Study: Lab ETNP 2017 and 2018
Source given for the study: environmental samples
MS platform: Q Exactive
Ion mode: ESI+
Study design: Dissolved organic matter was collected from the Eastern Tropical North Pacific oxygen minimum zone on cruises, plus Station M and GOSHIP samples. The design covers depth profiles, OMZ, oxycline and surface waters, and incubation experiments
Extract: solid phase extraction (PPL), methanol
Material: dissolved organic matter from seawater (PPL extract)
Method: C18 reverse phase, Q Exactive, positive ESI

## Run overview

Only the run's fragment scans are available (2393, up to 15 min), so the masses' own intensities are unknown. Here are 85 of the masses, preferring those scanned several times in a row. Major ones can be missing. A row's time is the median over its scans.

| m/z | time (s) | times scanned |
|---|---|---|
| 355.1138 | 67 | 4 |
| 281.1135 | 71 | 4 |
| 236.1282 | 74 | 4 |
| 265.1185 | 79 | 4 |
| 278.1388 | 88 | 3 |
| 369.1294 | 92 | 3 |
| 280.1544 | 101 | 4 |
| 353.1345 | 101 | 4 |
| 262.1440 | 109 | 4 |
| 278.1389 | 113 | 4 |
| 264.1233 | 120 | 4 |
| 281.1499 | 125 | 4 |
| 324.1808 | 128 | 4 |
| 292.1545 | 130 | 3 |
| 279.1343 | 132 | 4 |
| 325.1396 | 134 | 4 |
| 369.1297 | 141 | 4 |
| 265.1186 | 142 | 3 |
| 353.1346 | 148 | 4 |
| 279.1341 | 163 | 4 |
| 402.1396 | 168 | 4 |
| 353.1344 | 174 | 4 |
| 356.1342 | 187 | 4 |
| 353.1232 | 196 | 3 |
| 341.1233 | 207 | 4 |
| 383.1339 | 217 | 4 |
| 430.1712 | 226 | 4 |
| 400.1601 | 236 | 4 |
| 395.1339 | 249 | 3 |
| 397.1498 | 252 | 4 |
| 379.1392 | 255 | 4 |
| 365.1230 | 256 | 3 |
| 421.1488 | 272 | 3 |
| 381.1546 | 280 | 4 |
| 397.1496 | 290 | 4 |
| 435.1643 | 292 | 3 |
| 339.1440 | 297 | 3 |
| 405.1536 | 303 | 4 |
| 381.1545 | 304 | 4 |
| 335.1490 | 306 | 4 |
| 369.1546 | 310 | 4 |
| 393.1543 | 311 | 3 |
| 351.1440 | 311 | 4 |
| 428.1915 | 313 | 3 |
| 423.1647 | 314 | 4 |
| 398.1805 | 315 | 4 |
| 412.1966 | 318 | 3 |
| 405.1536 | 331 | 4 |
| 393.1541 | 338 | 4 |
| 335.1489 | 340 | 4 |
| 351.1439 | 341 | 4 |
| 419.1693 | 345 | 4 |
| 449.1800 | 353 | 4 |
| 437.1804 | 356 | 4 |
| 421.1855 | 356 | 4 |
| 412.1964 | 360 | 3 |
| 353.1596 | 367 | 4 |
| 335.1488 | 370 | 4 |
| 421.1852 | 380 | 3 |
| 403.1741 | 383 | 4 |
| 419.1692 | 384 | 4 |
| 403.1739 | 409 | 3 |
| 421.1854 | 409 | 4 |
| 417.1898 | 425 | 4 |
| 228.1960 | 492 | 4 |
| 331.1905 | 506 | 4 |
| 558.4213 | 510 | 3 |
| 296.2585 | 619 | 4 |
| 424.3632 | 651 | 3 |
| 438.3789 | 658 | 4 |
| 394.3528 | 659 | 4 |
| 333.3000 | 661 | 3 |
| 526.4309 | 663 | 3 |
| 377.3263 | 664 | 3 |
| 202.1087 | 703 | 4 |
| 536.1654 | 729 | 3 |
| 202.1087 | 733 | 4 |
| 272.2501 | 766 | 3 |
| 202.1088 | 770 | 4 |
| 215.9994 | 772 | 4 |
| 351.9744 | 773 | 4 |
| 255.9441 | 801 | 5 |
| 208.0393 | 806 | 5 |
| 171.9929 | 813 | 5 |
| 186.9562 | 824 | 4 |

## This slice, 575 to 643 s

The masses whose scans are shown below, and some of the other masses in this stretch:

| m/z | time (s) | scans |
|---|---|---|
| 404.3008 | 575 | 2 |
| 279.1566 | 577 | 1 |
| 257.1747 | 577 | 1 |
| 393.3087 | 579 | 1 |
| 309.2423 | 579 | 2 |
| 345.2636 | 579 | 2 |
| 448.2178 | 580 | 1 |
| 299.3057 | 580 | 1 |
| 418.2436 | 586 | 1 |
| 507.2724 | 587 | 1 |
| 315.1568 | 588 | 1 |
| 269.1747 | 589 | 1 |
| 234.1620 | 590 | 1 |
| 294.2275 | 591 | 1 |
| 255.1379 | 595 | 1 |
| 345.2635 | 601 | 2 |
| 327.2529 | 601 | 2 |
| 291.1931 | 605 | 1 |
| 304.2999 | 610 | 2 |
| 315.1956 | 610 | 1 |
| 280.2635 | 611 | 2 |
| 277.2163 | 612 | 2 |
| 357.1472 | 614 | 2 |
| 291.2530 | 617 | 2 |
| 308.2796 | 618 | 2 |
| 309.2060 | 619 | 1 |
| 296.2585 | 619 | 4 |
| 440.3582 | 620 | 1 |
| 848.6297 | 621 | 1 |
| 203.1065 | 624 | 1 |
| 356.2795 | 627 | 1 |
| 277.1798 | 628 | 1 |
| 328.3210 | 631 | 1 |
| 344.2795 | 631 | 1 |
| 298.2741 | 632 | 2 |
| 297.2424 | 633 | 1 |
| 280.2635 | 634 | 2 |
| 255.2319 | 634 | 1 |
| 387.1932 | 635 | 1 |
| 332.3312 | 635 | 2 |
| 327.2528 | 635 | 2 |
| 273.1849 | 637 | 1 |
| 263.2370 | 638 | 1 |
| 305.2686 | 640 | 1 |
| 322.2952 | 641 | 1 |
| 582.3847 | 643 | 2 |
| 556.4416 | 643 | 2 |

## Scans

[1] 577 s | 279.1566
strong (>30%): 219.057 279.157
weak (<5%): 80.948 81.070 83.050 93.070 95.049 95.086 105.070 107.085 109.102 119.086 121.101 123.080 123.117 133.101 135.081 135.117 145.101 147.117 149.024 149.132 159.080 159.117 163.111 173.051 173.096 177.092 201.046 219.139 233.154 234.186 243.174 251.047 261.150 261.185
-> Ion formula probably C14H24NaO4+.

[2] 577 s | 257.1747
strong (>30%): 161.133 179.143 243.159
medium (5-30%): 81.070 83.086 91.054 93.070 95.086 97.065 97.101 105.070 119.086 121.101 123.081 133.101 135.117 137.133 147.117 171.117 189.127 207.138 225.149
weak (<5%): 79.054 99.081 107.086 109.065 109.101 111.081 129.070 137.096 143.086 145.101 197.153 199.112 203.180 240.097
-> Tentatively the lipid FA 13:2;O2 methyl ester (C14H24O4, [M+H]+). (p = 0.56).
Assigned peaks: 243.159 C13H23O4+ loss of CH2 | 225.149 C13H21O3+ loss of CH4O | 207.138 C13H19O2+ | 189.127 C13H17O+ | 179.143 C12H19O+ loss of C2H6O3 | 171.117 C13H15+ | 161.133 C12H17+ | 147.117 C11H15+ | 137.133 C10H17+ | 135.117 C10H15+ | 133.101 C10H13+ | 123.081 C8H11O+ | 121.101 C9H13+ | 119.086 C9H11+ | 111.081 C7H11O+ | 109.065 C7H9O+ | 107.086 C8H11+ | 105.070 C8H9+ | 97.101 C7H13+ | 97.065 C6H9O+ | 95.086 C7H11+ | 93.070 C7H9+ | 91.054 C7H7+ | 83.086 C6H11+ | 81.070 C6H9+

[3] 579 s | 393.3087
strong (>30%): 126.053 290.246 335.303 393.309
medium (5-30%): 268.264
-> [M+Na]+ of C21H42N2O3; probably Myristamidopropyl betaine, CCCCCCCCCCCCCC(=O)NCCC[N+](C)(C)CC(=O)[O-] or a near isomer. (p = 0.74). Class: Carboxylic acids and derivatives.
Assigned peaks: 393.309 precursor | 335.303 C19H40N2NaO+ loss of C2H2O2 | 290.246 C17H33NNaO+ | 268.264 C17H34NO+ | 126.053 C4H9NNaO2+

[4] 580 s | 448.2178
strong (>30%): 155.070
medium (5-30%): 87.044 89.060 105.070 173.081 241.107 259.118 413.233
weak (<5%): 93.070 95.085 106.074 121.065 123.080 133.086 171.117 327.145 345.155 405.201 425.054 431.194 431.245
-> Tentatively CC1CC(=O)OC(C)CC(=O)OC(C)CC(=O)OC(C)CC(=O)OC(C)CC(=O)O1 (C20H30O10, [M+NH4]+). (p = 0.63).
Assigned peaks: 259.118 C12H19O6+ | 241.107 C12H17O5+ | 173.081 C8H13O4+ | 155.070 C8H11O3+ | 105.070 C8H9+ | 89.060 C4H9O2+ | 87.044 C4H7O2+
Possible structures for C20H30O10 [M+NH4]+ (probability): CC1CC(=O)OC(C)CC(=O)OC(C)CC(=O)OC(C)CC(=O)OC(C)CC(=O)O1, p=0.63 | CCC1OC(=O)C(CC)OC(=O)C(CC)OC(=O)C(CC)OC(=O)C(CC)OC1=O, p=0.03 | not listed, p=0.34

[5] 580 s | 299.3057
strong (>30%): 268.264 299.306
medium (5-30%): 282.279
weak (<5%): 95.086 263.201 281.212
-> [M+H]+ of C18H38N2O; a weak lead is N-[3-(methylamino)propyl]tetradecanamide, CCCCCCCCCCCCCC(=O)NCCCNC or something close to it. (p = 0.65).
Assigned peaks: 299.306 precursor | 282.279 C18H36NO+ loss of NH3 | 268.264 C17H34NO+ loss of CH5N

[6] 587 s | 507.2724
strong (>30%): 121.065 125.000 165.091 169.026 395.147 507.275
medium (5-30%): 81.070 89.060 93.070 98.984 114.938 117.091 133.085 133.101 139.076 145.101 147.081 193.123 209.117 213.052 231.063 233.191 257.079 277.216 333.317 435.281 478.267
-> Tentatively CC(C)(C)CC(C)(C)c1ccc(OCCOCCOCCOCCOCCOP(=O)(O)O)cc1 (C24H43O9P, [M+H]+). (p = 0.57).
Assigned peaks: 507.275 precursor | 395.147 C16H28O9P+ | 277.216 C18H29O2+ | 257.079 C8H18O7P+ | 233.191 C16H25O+ | 231.063 C6H16O7P+ | 213.052 C6H14O6P+ | 209.117 C12H17O3+ | 193.123 C12H17O2+ | 169.026 C4H10O5P+ | 165.091 C10H13O2+ | 147.081 C10H11O+ | 145.101 C11H13+ | 139.076 C8H11O2+ | 133.101 C10H13+ | 133.085 C6H13O3+ | 125.000 C2H6O4P+ | 121.065 C8H9O+ | 117.091 C6H13O2+ | 98.984 H4O4P+ | 93.070 C7H9+ | 89.060 C4H9O2+ | 81.070 C6H9+
Possible structures for C24H43O9P [M+H]+ (probability): CC(C)(C)CC(C)(C)c1ccc(OCCOCCOCCOCCOCCOP(=O)(O)O)cc1, p=0.57 | not listed, p=0.43

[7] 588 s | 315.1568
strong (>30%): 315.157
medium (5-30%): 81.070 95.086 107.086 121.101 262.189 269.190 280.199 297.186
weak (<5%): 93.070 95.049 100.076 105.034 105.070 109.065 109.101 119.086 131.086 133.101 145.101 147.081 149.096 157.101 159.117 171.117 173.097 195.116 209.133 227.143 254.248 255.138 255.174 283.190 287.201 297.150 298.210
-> Ion formula C17H24NaO4+; adduct and structure open. Another ion of the same compound would help confirm this. (p = 0.97).
Assigned peaks: 315.157 precursor | 255.138 C17H19O2+ | 227.143 C16H19O+ | 209.133 C16H17+ | 195.116 C15H15+ | 173.097 C12H13O+ | 171.117 C13H15+ | 159.117 C12H15+ | 157.101 C12H13+ | 149.096 C10H13O+ | 147.081 C10H11O+ | 145.101 C11H13+ | 133.101 C10H13+ | 131.086 C10H11+ | 121.101 C9H13+ | 119.086 C9H11+ | 109.101 C8H13+ | 109.065 C7H9O+ | 107.086 C8H11+ | 105.070 C8H9+ | 105.034 C7H5O+ | 95.086 C7H11+ | 95.049 C6H7O+ | 93.070 C7H9+ | 81.070 C6H9+

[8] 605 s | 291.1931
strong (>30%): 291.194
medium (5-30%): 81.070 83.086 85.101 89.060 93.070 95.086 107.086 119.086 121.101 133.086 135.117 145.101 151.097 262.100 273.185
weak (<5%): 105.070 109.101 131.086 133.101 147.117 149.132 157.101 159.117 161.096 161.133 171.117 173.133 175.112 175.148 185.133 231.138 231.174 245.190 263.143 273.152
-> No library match. Formula: undetermined. By mass alone: 151.097 C6H15O4+, 135.117 C10H15+, 133.086 C6H13O3+, 121.101 C9H13+, 109.101 C8H13+, 107.086 C8H11+, 95.086 C7H11+, 93.070 C7H9+, 89.060 C4H9O2+, 85.101 C6H13+, 83.086 C6H11+, 81.070 C6H9+.

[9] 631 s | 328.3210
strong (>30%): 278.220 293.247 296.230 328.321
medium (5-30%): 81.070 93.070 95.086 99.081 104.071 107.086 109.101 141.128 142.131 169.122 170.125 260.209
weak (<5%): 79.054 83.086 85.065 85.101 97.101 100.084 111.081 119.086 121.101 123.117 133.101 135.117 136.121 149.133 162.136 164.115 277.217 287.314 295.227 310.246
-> Ion formula probably C20H42NO2+. Some main peaks are unassigned, so the spectrum may be mixed.

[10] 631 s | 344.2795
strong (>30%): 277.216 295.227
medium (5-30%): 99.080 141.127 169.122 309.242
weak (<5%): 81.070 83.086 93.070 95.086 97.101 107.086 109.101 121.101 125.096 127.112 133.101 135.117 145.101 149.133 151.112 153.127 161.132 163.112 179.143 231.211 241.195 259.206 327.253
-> Ion formula C19H38NO4+; adduct and structure open. (p = 1.00).
Assigned peaks: 309.242 C19H33O3+ loss of H2O + NH3 | 295.227 C18H31O3+ | 277.216 C18H29O2+ | 259.206 C18H27O+ | 169.122 C10H17O2+ | 163.112 C11H15O+ | 141.127 C9H17O+ | 135.117 C10H15+ | 99.080 C6H11O+

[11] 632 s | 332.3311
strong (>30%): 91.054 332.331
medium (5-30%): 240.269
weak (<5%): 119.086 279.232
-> Ion formula C23H42N+; adduct and structure open. (p = 1.00).
Assigned peaks: 332.331 precursor | 240.269 C16H34N+ loss of C7H8 | 119.086 C9H11+ | 91.054 C7H7+

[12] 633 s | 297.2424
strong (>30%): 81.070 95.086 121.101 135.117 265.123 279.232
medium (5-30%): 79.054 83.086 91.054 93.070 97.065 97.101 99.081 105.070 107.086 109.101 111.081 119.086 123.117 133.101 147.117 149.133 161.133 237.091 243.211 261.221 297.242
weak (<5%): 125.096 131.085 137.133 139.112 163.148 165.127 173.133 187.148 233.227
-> Ion formula C18H33O3+; adduct and structure open. (p = 1.00).
Assigned peaks: 297.242 precursor | 279.232 C18H31O2+ loss of H2O | 261.221 C18H29O+ loss of 2 H2O | 243.211 C18H27+ loss of 3 H2O | 161.133 C12H17+ | 149.133 C11H17+ | 147.117 C11H15+ | 137.133 C10H17+ | 135.117 C10H15+ | 133.101 C10H13+ | 125.096 C8H13O+ | 123.117 C9H15+ | 121.101 C9H13+ | 119.086 C9H11+ | 111.081 C7H11O+ | 109.101 C8H13+ | 107.086 C8H11+ | 105.070 C8H9+ | 99.081 C6H11O+ | 97.101 C7H13+ | 97.065 C6H9O+ | 95.086 C7H11+ | 93.070 C7H9+ | 91.054 C7H7+ | 83.086 C6H11+ | 81.070 C6H9+ | 79.054 C6H7+

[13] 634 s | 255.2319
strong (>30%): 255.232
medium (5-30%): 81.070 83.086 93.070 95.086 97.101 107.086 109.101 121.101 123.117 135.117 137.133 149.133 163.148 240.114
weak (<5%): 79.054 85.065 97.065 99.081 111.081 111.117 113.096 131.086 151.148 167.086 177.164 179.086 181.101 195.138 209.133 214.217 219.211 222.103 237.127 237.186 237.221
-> Ion formula C16H31O2+; adduct and structure open. (p = 1.00).
Assigned peaks: 255.232 precursor | 237.221 C16H29O+ loss of H2O | 219.211 C16H27+ loss of 2 H2O | 177.164 C13H21+ | 151.148 C11H19+ | 137.133 C10H17+ | 135.117 C10H15+ | 123.117 C9H15+ | 121.101 C9H13+ | 113.096 C7H13O+ | 111.117 C8H15+ | 111.081 C7H11O+ | 109.101 C8H13+ | 107.086 C8H11+ | 99.081 C6H11O+ | 97.101 C7H13+ | 97.065 C6H9O+ | 95.086 C7H11+ | 93.070 C7H9+ | 85.065 C5H9O+ | 83.086 C6H11+ | 81.070 C6H9+ | 79.054 C6H7+

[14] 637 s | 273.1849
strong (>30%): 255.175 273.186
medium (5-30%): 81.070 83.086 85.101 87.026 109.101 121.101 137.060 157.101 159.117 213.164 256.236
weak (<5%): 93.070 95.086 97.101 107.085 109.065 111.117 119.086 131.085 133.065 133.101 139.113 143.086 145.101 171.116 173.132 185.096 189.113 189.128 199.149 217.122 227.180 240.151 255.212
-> Ion formula C18H25O2+; adduct and structure open. (p = 0.99).
Assigned peaks: 273.186 precursor | 255.175 C18H23O+ loss of H2O | 227.180 C17H23+ loss of CH2O2 | 217.122 C14H17O2+ loss of C4H8 | 213.164 C16H21+ loss of C2H4O2 | 199.149 C15H19+ loss of C3H6O2 | 189.128 C13H17O+ loss of C5H8O | 185.096 C13H13O+ loss of C5H12O | 173.132 C13H17+ | 171.116 C13H15+ | 159.117 C12H15+ | 157.101 C12H13+ | 145.101 C11H13+ | 143.086 C11H11+ | 139.113 C9H15O+ | 137.060 C8H9O2+ | 131.085 C10H11+ | 121.101 C9H13+ | 119.086 C9H11+ | 111.117 C8H15+ | 109.101 C8H13+ | 107.085 C8H11+ | 97.101 C7H13+ | 95.086 C7H11+ | 93.070 C7H9+ | 85.101 C6H13+ | 83.086 C6H11+ | 81.070 C6H9+

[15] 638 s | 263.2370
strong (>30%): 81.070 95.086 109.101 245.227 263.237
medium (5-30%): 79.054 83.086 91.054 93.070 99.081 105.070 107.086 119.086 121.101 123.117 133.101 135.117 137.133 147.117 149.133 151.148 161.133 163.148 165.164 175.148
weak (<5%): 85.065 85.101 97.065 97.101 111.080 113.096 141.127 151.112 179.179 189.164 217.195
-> Ion formula C18H31O+; adduct and structure open. (p = 1.00).
Assigned peaks: 263.237 precursor | 245.227 C18H29+ loss of H2O | 189.164 C14H21+ loss of C4H10O | 179.179 C13H23+ loss of C5H8O | 175.148 C13H19+ loss of C5H12O | 165.164 C12H21+ loss of C6H10O | 163.148 C12H19+ | 161.133 C12H17+ | 151.148 C11H19+ | 149.133 C11H17+ | 147.117 C11H15+ | 141.127 C9H17O+ | 137.133 C10H17+ | 135.117 C10H15+ | 133.101 C10H13+ | 123.117 C9H15+ | 121.101 C9H13+ | 119.086 C9H11+ | 113.096 C7H13O+ | 111.080 C7H11O+ | 109.101 C8H13+ | 107.086 C8H11+ | 105.070 C8H9+ | 99.081 C6H11O+ | 97.101 C7H13+ | 97.065 C6H9O+ | 95.086 C7H11+ | 93.070 C7H9+ | 91.054 C7H7+ | 85.101 C6H13+ | 85.065 C5H9O+ | 83.086 C6H11+ | 81.070 C6H9+ | 79.054 C6H7+

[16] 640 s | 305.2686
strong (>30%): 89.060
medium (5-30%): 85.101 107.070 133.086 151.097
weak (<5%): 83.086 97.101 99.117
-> Ion formula C17H37O4+; adduct and structure open. (p = 1.00).
Assigned peaks: 151.097 C6H15O4+ | 107.070 C4H11O3+ | 85.101 C6H13+

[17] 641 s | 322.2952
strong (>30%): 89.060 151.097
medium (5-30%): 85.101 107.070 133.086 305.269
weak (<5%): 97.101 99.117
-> [M+NH4]+ of C17H36O4; a weak lead is 2-[2-(2-undecoxyethoxy)ethoxy]ethanol, CCCCCCCCCCCOCCOCCOCCO or something close to it. (p = 0.69).
Assigned peaks: 305.269 C17H37O4+ loss of NH3 | 151.097 C6H15O4+ | 107.070 C4H11O3+ | 85.101 C6H13+

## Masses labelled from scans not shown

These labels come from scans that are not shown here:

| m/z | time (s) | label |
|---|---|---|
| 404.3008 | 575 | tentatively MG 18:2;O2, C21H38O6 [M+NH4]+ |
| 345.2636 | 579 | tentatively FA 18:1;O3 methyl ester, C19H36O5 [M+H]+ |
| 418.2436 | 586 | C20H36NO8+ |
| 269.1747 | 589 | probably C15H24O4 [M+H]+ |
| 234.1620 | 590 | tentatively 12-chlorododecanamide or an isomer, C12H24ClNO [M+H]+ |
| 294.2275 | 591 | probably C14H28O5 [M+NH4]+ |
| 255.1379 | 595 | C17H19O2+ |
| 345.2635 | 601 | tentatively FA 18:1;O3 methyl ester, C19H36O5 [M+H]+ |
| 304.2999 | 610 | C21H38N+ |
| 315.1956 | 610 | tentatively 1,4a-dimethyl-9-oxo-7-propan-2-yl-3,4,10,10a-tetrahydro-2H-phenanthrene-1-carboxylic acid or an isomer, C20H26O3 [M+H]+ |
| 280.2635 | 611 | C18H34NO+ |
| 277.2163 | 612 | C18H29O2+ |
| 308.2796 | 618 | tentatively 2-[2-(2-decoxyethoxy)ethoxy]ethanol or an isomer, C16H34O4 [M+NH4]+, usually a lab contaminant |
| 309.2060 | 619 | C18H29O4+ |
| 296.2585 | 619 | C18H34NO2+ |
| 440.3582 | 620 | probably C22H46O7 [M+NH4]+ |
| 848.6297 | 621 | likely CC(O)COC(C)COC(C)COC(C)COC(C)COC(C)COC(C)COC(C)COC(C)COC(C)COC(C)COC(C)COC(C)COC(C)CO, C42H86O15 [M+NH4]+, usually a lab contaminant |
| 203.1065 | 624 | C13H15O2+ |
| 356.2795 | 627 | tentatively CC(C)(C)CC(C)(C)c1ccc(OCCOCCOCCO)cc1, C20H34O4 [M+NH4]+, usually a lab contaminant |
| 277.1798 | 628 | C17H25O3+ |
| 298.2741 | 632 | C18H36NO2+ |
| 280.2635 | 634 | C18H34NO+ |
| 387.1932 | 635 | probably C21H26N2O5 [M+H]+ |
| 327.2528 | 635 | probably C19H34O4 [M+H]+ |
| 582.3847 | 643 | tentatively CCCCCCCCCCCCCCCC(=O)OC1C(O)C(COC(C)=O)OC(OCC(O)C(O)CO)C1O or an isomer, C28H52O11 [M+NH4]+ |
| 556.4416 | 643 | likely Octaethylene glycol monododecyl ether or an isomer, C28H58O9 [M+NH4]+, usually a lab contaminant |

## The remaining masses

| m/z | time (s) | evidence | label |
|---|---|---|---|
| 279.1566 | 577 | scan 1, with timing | probably [M+Na]+ of the molecule that gives 257.1747 (tentatively FA 13:2;O2 methyl ester) |
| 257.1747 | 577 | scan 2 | tentatively FA 13:2;O2 methyl ester, C14H24O4 [M+H]+ |
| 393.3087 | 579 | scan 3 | likely Myristamidopropyl betaine or an isomer, C21H42N2O3 [M+Na]+, usually a lab contaminant |
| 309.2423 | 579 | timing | probably [M+H-2H2O]+ of the molecule that gives 345.2636 (tentatively FA 18:1;O3 methyl ester) |
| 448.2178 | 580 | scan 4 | tentatively CC1CC(=O)OC(C)CC(=O)OC(C)CC(=O)OC(C)CC(=O)OC(C)CC(=O)O1, C20H30O10 [M+NH4]+, usually a lab contaminant |
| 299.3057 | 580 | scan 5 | tentatively N-[3-(methylamino)propyl]tetradecanamide or an isomer, C18H38N2O [M+H]+, usually a lab contaminant |
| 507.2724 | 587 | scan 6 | tentatively CC(C)(C)CC(C)(C)c1ccc(OCCOCCOCCOCCOCCOP(=O)(O)O)cc1, C24H43O9P [M+H]+, usually a lab contaminant |
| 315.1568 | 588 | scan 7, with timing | probably C17H24NaO4+, though it may just be [M+K]+ of the molecule that gives 294.2275 (C14H28O5) |
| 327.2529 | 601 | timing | probably [M+H-H2O]+ of the molecule that gives 345.2635 (tentatively FA 18:1;O3 methyl ester) |
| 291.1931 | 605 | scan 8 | not assigned |
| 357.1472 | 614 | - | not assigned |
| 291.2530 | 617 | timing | probably [M+H]+ of the molecule that gives 308.2796 (tentatively 2-[2-(2-decoxyethoxy)ethoxy]ethanol or an isomer), usually a lab contaminant |
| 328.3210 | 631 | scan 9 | tentatively C20H42NO2+ (the spectrum may be mixed) |
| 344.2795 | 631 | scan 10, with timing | probably [M+NH4]+ of the molecule that gives 327.2528 (C19H34O4) |
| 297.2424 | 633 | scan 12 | C18H33O3+ |
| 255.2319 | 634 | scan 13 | C16H31O2+ |
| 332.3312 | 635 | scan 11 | C23H42N+ |
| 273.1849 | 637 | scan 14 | C18H25O2+ |
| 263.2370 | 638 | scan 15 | C18H31O+ |
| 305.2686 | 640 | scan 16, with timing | probably [M+H]+ of the molecule that gives 322.2952 (tentatively 2-[2-(2-undecoxyethoxy)ethoxy]ethanol or an isomer), usually a lab contaminant |
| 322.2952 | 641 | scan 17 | tentatively 2-[2-(2-undecoxyethoxy)ethoxy]ethanol or an isomer, C17H36O4 [M+NH4]+, usually a lab contaminant |

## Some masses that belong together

- At 577 s, 2 masses probably come from one molecule, tentatively FA 13:2;O2 methyl ester (C14H24O4): 257.1747 [M+H]+ and 279.1566 [M+Na]+.
- At 579 s, 2 masses probably come from one molecule, tentatively FA 18:1;O3 methyl ester (C19H36O5): 345.2636 [M+H]+ and 309.2423 [M+H-2H2O]+.
- At 601 s, 2 masses probably come from one molecule, tentatively FA 18:1;O3 methyl ester (C19H36O5): 345.2635 [M+H]+ and 327.2529 [M+H-H2O]+.
- At 618 s, 2 masses probably come from one molecule, tentatively 2-[2-(2-decoxyethoxy)ethoxy]ethanol or an isomer (C16H34O4), usually a lab contaminant: 308.2796 [M+NH4]+ and 291.2530 [M+H]+.
- At 635 s, 2 masses probably come from one molecule, C19H34O4: 327.2528 [M+H]+ and 344.2795 [M+NH4]+.
- At 641 s, 2 masses probably come from one molecule, tentatively 2-[2-(2-undecoxyethoxy)ethoxy]ethanol or an isomer (C17H36O4), usually a lab contaminant: 322.2952 [M+NH4]+ and 305.2686 [M+H]+.